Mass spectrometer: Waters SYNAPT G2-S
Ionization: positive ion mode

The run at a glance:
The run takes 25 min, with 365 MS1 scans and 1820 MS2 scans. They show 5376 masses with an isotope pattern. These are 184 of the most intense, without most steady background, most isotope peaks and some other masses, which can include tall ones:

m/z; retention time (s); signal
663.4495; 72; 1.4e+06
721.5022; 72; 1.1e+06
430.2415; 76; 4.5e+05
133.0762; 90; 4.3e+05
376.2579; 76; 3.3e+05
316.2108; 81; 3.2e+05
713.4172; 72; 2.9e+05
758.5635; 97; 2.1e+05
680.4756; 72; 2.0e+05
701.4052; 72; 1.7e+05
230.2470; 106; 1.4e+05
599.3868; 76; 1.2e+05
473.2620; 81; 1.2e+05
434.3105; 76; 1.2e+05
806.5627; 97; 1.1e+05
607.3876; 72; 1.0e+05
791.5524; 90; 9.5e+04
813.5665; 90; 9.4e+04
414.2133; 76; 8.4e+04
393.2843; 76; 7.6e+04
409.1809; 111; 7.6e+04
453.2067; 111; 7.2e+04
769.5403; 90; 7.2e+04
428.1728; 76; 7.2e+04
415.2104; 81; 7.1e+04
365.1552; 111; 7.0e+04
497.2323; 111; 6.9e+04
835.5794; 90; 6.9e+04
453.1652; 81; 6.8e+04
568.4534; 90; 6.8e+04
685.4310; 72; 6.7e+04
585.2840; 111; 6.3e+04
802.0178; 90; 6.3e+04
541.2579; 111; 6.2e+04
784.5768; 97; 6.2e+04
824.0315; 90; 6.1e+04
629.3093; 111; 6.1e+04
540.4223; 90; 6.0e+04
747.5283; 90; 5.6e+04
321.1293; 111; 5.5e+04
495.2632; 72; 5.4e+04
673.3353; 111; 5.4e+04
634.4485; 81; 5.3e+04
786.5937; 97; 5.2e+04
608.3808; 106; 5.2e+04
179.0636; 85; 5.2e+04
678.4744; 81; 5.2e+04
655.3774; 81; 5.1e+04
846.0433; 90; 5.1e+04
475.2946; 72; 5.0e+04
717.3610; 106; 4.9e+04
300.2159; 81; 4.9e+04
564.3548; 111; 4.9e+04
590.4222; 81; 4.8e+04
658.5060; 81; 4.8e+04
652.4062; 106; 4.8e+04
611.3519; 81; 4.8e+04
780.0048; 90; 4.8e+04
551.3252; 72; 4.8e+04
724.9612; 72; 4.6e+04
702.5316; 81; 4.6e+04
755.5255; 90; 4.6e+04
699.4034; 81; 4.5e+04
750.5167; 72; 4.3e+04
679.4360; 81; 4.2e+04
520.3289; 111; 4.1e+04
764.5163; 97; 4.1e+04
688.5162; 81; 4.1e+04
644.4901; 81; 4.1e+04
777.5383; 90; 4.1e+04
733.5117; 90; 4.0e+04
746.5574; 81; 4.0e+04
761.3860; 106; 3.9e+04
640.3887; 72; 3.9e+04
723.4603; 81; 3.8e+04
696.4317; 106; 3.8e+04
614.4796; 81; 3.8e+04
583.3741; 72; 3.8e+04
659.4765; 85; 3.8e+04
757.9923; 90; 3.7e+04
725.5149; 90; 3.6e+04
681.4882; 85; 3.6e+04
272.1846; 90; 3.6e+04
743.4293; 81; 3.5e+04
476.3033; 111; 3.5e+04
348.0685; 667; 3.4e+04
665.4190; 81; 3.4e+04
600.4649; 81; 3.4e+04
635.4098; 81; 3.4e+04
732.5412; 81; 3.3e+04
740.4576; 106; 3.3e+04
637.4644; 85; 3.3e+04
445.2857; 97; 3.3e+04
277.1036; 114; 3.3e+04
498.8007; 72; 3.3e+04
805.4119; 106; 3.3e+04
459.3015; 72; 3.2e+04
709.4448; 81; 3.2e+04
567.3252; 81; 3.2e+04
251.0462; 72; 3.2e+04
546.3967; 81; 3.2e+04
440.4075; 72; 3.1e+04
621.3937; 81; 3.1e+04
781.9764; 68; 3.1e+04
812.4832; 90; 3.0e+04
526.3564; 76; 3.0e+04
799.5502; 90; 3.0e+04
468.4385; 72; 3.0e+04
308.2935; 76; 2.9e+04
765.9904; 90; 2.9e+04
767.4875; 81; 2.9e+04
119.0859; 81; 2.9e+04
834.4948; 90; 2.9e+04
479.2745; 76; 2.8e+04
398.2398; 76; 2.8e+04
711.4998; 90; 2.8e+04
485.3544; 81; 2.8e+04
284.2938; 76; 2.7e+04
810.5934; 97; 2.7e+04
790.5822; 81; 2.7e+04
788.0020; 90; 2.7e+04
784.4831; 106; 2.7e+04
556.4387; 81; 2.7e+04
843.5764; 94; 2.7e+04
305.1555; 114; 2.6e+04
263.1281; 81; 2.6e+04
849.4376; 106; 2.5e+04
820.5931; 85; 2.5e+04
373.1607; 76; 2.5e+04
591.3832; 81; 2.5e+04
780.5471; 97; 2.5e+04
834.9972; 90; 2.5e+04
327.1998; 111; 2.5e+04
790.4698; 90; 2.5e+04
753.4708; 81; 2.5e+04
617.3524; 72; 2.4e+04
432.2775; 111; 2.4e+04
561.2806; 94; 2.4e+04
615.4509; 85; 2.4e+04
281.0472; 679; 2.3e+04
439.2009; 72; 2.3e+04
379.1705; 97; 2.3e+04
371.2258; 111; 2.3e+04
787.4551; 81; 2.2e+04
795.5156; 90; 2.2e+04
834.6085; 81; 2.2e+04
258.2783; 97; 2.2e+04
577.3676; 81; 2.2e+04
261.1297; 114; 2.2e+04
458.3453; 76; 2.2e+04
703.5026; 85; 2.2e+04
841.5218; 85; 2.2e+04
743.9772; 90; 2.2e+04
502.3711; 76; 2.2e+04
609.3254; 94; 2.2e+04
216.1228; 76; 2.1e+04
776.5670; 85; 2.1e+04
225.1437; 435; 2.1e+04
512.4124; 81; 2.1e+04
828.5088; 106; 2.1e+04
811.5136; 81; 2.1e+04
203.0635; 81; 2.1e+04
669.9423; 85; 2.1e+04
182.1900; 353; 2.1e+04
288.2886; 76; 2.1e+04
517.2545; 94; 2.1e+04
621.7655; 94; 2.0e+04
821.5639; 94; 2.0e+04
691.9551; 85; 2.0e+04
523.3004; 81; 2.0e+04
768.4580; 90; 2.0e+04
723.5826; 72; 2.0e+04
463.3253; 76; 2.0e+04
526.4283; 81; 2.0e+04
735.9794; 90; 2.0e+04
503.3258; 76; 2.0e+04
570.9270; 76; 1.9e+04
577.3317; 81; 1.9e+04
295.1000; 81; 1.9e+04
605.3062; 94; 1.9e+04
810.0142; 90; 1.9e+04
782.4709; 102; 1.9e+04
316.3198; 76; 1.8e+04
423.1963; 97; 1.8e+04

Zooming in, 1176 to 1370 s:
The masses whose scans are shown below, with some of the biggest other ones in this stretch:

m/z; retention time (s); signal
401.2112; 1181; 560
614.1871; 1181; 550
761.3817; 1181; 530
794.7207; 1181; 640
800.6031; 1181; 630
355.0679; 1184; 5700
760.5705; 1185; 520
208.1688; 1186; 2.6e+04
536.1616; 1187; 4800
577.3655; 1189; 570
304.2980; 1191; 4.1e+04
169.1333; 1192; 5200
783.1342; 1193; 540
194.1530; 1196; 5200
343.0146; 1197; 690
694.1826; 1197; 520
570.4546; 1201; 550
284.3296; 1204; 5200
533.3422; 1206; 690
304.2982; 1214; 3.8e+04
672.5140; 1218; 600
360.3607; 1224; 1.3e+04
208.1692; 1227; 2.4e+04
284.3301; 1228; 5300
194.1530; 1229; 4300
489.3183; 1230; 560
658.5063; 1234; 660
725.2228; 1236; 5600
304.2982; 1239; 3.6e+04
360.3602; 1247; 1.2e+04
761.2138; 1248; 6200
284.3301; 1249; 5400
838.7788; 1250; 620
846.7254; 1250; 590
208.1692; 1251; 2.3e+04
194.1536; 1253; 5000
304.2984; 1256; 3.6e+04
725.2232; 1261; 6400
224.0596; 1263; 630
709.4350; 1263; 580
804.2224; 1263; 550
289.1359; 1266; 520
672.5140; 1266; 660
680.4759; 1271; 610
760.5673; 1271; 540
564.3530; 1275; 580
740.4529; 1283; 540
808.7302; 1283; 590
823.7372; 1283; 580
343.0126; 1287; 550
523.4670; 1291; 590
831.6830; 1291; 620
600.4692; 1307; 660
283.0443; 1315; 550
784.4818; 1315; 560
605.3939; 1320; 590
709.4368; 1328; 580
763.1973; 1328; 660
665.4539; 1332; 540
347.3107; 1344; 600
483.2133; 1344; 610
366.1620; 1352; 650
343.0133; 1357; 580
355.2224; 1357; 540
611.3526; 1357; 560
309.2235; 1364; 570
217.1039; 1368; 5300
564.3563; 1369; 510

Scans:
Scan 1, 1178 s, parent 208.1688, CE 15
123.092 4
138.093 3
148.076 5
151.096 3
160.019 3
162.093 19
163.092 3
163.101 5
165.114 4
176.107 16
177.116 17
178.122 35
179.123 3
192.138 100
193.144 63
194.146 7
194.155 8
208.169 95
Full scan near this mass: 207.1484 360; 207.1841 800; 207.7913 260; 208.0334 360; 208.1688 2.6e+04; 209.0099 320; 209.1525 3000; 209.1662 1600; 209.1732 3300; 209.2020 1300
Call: Ion formula probably C13H22NO+. Another ion of the same compound would help confirm this.
Annotated peaks: 208.169 C13H22NO+ (precursor) | 194.155 C12H20NO+ (CH2 lost) | 192.138 C12H18NO+ (CH4 lost) | 178.122 C11H16NO+ (C2H6 lost)

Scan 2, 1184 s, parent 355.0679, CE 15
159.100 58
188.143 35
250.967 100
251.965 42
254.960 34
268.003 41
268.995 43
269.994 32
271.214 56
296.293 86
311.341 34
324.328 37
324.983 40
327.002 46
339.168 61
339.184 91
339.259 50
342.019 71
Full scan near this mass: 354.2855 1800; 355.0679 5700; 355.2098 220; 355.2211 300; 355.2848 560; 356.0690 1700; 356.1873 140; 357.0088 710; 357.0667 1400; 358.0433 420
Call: No annotation.

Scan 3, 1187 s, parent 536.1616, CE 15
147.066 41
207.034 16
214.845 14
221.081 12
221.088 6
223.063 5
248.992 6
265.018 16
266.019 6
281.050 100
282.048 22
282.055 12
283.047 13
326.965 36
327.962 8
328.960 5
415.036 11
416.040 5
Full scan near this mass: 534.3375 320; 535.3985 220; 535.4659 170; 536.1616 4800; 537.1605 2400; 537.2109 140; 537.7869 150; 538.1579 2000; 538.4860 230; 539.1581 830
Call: Reads as siloxane background ion.

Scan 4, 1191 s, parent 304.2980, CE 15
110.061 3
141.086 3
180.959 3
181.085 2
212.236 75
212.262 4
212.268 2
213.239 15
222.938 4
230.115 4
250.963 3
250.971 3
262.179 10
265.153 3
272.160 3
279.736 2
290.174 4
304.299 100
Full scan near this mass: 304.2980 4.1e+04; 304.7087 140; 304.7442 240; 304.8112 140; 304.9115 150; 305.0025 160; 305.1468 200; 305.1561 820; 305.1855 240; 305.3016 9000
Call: [M]+ of C21H38N; a weak lead is Benzododecinium, CCCCCCCCCCCC[N+](C)(C)Cc1ccccc1 or something close to it. Class: Benzene and substituted derivatives. A better scan would help confirm this.
Annotated peaks: 304.299 C21H38N+ (precursor) | 212.236 C14H30N+ (C7H8 lost)

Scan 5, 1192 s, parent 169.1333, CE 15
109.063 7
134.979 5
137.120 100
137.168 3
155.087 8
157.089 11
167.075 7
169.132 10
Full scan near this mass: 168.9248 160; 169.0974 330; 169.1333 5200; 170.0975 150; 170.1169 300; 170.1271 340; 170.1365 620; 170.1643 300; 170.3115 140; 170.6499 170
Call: Candidate ion formulas, none certain: C9H17N2O+ 0.11.

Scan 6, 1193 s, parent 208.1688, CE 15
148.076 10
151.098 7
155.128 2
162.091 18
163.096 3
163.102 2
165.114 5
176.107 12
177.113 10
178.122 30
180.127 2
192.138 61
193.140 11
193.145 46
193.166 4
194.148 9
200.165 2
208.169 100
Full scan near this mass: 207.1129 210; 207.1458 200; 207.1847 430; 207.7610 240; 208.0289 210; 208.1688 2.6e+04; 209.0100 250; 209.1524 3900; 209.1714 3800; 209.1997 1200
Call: Ion formula probably C13H22NO+. Another ion of the same compound would help confirm this.
Annotated peaks: 208.169 C13H22NO+ (precursor) | 193.145 C12H19NO+• | 192.138 C12H18NO+ (CH4 lost) | 178.122 C11H16NO+ (C2H6 lost) | 151.098 C9H13NO+•

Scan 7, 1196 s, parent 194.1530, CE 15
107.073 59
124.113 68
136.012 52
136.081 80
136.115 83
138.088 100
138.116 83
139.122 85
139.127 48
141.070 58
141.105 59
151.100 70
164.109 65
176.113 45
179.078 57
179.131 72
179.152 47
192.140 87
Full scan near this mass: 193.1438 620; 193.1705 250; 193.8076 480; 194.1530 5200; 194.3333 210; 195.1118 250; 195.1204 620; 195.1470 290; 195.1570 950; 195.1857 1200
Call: Ion formula probably C12H20NO+. Some main peaks are unassigned, so the spectrum may be mixed.

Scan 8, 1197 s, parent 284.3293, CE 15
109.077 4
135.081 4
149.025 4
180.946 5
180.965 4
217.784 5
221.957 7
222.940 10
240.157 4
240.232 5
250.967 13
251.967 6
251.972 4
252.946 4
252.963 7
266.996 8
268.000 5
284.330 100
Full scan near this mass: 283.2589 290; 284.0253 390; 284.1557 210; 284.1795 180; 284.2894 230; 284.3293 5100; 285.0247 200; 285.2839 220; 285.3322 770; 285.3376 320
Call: Unassigned.

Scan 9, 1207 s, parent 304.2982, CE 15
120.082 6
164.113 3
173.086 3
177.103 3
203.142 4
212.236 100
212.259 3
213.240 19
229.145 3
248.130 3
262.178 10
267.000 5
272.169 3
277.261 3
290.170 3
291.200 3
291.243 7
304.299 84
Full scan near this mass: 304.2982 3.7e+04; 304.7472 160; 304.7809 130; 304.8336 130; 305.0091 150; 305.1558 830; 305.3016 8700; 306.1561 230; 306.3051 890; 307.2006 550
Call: [M]+ of C21H38N; a weak lead is Benzododecinium, CCCCCCCCCCCC[N+](C)(C)Cc1ccccc1 or something close to it. Class: Benzene and substituted derivatives.
Candidates for C21H38N [M]+, with the chance of each: Benzododecinium, CCCCCCCCCCCC[N+](C)(C)Cc1ccccc1 0.32 | something else 0.68
Annotated peaks: 304.299 C21H38N+ (precursor) | 212.236 C14H30N+ (C7H8 lost) | 120.082 C8H10N+

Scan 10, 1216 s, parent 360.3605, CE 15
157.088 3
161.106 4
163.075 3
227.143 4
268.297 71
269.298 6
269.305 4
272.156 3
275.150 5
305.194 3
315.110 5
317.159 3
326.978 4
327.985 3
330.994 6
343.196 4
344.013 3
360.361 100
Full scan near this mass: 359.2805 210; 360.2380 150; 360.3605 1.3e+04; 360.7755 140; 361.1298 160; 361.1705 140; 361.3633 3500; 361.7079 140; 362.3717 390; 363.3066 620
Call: Ion formula probably C25H46N+.

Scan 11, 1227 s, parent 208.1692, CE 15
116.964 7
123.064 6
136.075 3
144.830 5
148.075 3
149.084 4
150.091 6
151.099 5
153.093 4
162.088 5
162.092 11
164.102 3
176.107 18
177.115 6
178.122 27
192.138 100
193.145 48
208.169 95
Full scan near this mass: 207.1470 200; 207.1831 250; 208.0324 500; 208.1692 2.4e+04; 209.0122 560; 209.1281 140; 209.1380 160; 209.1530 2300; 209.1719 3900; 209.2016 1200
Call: Ion formula probably C13H22NO+.
Candidates for C13H21NO [M+H]+, with the chance of each: CC(C)(C)c1ccc(O)c(C(C)(C)C)n1 (in silico) 0.13 | something else 0.87
Annotated peaks: 208.169 C13H22NO+ (precursor) | 193.145 C12H19NO+• | 192.138 C12H18NO+ (CH4 lost) | 178.122 C11H16NO+ (C2H6 lost) | 150.091 C9H12NO+ (C4H10 lost)

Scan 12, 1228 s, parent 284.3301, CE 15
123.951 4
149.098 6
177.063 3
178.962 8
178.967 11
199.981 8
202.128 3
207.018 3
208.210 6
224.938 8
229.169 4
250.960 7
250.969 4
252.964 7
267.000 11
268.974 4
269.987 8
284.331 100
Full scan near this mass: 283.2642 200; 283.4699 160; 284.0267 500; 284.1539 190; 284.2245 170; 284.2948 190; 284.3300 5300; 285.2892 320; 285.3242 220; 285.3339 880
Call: Ion formula probably C19H42N+.

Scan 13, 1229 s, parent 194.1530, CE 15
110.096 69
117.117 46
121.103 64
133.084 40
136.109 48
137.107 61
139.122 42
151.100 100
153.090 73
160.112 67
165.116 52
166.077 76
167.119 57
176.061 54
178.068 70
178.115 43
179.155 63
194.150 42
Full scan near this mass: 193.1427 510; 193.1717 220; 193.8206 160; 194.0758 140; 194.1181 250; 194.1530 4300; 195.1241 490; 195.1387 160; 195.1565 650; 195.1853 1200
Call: Ion formula probably C12H20NO+. Some main peaks are unassigned, so the spectrum may be mixed.

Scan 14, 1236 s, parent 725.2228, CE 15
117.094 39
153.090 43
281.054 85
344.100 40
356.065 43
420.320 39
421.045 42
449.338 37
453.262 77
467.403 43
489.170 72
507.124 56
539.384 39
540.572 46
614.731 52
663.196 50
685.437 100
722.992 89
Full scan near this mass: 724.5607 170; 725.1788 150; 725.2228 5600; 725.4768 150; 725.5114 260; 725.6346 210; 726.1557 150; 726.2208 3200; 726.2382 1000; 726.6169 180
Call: Ion formula probably C33H41O18+. A better scan would help confirm this. Some main peaks are unassigned, so the spectrum may be mixed.

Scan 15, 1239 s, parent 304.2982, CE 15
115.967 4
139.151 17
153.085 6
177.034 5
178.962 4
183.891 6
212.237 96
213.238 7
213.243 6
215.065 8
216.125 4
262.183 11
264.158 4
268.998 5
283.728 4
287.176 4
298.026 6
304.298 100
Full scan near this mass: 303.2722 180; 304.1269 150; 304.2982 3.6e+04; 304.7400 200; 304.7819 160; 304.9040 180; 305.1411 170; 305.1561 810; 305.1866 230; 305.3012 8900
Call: [M]+ of C21H38N; a weak lead is Benzododecinium, CCCCCCCCCCCC[N+](C)(C)Cc1ccccc1 or something close to it. Class: Benzene and substituted derivatives.
Annotated peaks: 304.298 C21H38N+ (precursor) | 212.237 C14H30N+ (C7H8 lost)

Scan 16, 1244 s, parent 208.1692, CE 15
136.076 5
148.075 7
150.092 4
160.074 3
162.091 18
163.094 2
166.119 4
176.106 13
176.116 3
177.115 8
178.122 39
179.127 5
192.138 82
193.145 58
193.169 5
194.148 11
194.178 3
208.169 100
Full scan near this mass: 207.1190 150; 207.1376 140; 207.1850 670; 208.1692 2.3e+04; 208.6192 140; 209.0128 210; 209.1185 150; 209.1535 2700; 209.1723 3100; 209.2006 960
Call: Ion formula probably C13H22NO+.
Candidates for C13H21NO [M+H]+, with the chance of each: CC(C)(C)c1ccc(O)c(C(C)(C)C)n1 (in silico) 0.13 | something else 0.87
Annotated peaks: 208.169 C13H22NO+ (precursor) | 193.145 C12H19NO+• | 192.138 C12H18NO+ (CH4 lost) | 178.122 C11H16NO+ (C2H6 lost) | 150.092 C9H12NO+ (C4H10 lost) | 136.076 C8H10NO+ (C5H12 lost)

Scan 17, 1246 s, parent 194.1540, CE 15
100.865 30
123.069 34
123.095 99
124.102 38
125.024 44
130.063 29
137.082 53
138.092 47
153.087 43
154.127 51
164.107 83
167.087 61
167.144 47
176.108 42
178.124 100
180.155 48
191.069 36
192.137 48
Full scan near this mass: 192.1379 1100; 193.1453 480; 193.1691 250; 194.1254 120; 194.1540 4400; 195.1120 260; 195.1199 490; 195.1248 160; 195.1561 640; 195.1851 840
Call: Mass differences fit HCN to 167.144, C4H8 to 138.092.

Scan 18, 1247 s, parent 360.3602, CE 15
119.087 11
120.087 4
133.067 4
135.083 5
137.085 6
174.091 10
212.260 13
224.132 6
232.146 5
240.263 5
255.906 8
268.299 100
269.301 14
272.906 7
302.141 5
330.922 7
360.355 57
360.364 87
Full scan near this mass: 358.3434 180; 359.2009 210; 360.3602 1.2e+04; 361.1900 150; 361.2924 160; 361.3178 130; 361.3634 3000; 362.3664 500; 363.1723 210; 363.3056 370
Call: [M]+ of C25H46N; a weak lead is Cetalkonium, CCCCCCCCCCCCCCCC[N+](C)(C)Cc1ccccc1 or something close to it. Class: Benzene and substituted derivatives.
Annotated peaks: 360.364 C25H46N+ (precursor) | 268.299 C18H38N+ (C7H8 lost) | 119.087 C9H11+

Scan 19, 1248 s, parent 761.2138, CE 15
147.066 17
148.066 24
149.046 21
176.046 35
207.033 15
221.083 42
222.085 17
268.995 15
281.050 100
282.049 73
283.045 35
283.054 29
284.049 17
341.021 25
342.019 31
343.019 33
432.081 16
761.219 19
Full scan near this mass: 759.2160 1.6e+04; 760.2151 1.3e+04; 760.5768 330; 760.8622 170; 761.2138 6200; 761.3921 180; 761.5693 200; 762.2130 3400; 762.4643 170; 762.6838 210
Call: Reads as siloxane background ion. A better scan would help confirm this.

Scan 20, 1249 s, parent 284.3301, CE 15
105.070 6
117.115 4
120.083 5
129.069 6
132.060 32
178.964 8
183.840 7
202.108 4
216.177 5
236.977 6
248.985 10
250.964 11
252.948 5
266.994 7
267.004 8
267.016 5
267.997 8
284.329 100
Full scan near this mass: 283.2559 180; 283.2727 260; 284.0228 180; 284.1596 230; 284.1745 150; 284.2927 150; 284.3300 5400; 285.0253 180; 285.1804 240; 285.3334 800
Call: No annotation.

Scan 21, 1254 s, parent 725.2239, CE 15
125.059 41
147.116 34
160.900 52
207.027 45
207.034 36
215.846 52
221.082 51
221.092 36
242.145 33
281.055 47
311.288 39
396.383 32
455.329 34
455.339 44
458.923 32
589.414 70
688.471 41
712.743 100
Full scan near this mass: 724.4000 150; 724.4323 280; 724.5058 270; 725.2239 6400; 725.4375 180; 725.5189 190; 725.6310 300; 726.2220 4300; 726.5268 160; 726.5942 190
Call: Ion formula probably C33H41O18+. A better scan would help confirm this. Some main peaks are unassigned, so the spectrum may be mixed.

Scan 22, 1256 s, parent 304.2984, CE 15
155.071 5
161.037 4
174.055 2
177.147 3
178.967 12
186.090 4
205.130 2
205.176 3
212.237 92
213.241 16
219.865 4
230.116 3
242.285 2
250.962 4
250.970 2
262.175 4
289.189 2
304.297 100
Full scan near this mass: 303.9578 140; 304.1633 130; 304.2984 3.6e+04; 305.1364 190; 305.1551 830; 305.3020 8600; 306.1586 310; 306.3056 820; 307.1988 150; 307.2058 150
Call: Candidate ion formulas, none certain: C21H38N+ 0.11.

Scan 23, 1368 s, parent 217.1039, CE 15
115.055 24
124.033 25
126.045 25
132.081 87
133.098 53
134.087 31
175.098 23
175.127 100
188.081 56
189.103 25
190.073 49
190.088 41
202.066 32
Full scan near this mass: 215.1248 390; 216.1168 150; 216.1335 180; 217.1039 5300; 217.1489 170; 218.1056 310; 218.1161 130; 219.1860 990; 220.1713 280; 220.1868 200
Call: Low-mass fragments fit 115.055 C9H7+.

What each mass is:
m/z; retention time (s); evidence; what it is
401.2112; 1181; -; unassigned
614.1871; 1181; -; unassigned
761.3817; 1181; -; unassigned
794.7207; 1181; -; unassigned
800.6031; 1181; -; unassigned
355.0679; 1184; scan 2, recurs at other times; unassigned (perhaps background, or a peak's tail)
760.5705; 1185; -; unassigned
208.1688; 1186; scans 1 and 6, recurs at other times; tentatively C13H22NO+ (perhaps background, or a peak's tail)
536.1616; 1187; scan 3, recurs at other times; probably a siloxane background ion (perhaps background, or a peak's tail)
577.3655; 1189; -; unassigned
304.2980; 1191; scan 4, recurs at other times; tentatively Benzododecinium or an isomer, C21H38N [M]+, usually a lab contaminant (perhaps background, or a peak's tail)
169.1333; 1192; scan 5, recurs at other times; unassigned (perhaps background, or a peak's tail)
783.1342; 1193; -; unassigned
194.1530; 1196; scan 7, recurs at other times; tentatively C12H20NO+ (the spectrum may be mixed) (perhaps background, or a peak's tail)
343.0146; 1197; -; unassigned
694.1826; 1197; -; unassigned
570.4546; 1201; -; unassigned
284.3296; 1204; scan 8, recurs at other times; unassigned (perhaps background, or a peak's tail)
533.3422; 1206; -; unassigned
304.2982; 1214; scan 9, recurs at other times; tentatively Benzododecinium or an isomer, C21H38N [M]+, usually a lab contaminant (perhaps background, or a peak's tail)
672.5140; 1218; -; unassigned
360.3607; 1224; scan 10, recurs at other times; tentatively C25H46N+ (perhaps background, or a peak's tail)
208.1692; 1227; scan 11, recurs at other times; tentatively C13H22NO+ (perhaps background, or a peak's tail)
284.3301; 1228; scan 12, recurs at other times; tentatively C19H42N+ (perhaps background, or a peak's tail)
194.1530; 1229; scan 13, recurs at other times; tentatively C12H20NO+ (the spectrum may be mixed) (perhaps background, or a peak's tail)
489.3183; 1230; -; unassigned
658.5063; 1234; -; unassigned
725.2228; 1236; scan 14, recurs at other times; tentatively C33H41O18+ (the spectrum may be mixed) (perhaps background, or a peak's tail)
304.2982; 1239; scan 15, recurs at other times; tentatively Benzododecinium or an isomer, C21H38N [M]+, usually a lab contaminant (perhaps background, or a peak's tail)
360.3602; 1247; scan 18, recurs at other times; tentatively Cetalkonium or an isomer, C25H46N [M]+, usually a lab contaminant (perhaps background, or a peak's tail)
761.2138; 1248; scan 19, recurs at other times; probably a siloxane background ion (perhaps background, or a peak's tail)
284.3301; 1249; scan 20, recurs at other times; unassigned (perhaps background, or a peak's tail)
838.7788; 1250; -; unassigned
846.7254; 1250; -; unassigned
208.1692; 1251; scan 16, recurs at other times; tentatively C13H22NO+ (perhaps background, or a peak's tail)
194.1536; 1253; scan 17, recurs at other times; unassigned (perhaps background, or a peak's tail)
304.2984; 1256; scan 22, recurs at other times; unassigned (perhaps background, or a peak's tail)
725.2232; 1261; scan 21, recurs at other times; tentatively C33H41O18+ (the spectrum may be mixed) (perhaps background, or a peak's tail)
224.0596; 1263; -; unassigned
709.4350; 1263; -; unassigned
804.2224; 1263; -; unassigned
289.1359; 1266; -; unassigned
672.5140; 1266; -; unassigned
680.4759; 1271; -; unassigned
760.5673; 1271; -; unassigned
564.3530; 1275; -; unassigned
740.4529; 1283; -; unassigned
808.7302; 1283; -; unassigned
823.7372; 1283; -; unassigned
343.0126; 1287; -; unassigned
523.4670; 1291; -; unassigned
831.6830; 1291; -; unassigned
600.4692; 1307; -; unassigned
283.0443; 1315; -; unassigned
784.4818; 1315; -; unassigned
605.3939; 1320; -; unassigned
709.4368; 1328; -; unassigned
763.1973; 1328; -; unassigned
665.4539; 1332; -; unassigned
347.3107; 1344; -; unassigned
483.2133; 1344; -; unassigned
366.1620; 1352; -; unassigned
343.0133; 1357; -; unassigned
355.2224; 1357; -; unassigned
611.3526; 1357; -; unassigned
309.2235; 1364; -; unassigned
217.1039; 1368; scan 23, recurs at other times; unassigned (perhaps background, or a peak's tail)
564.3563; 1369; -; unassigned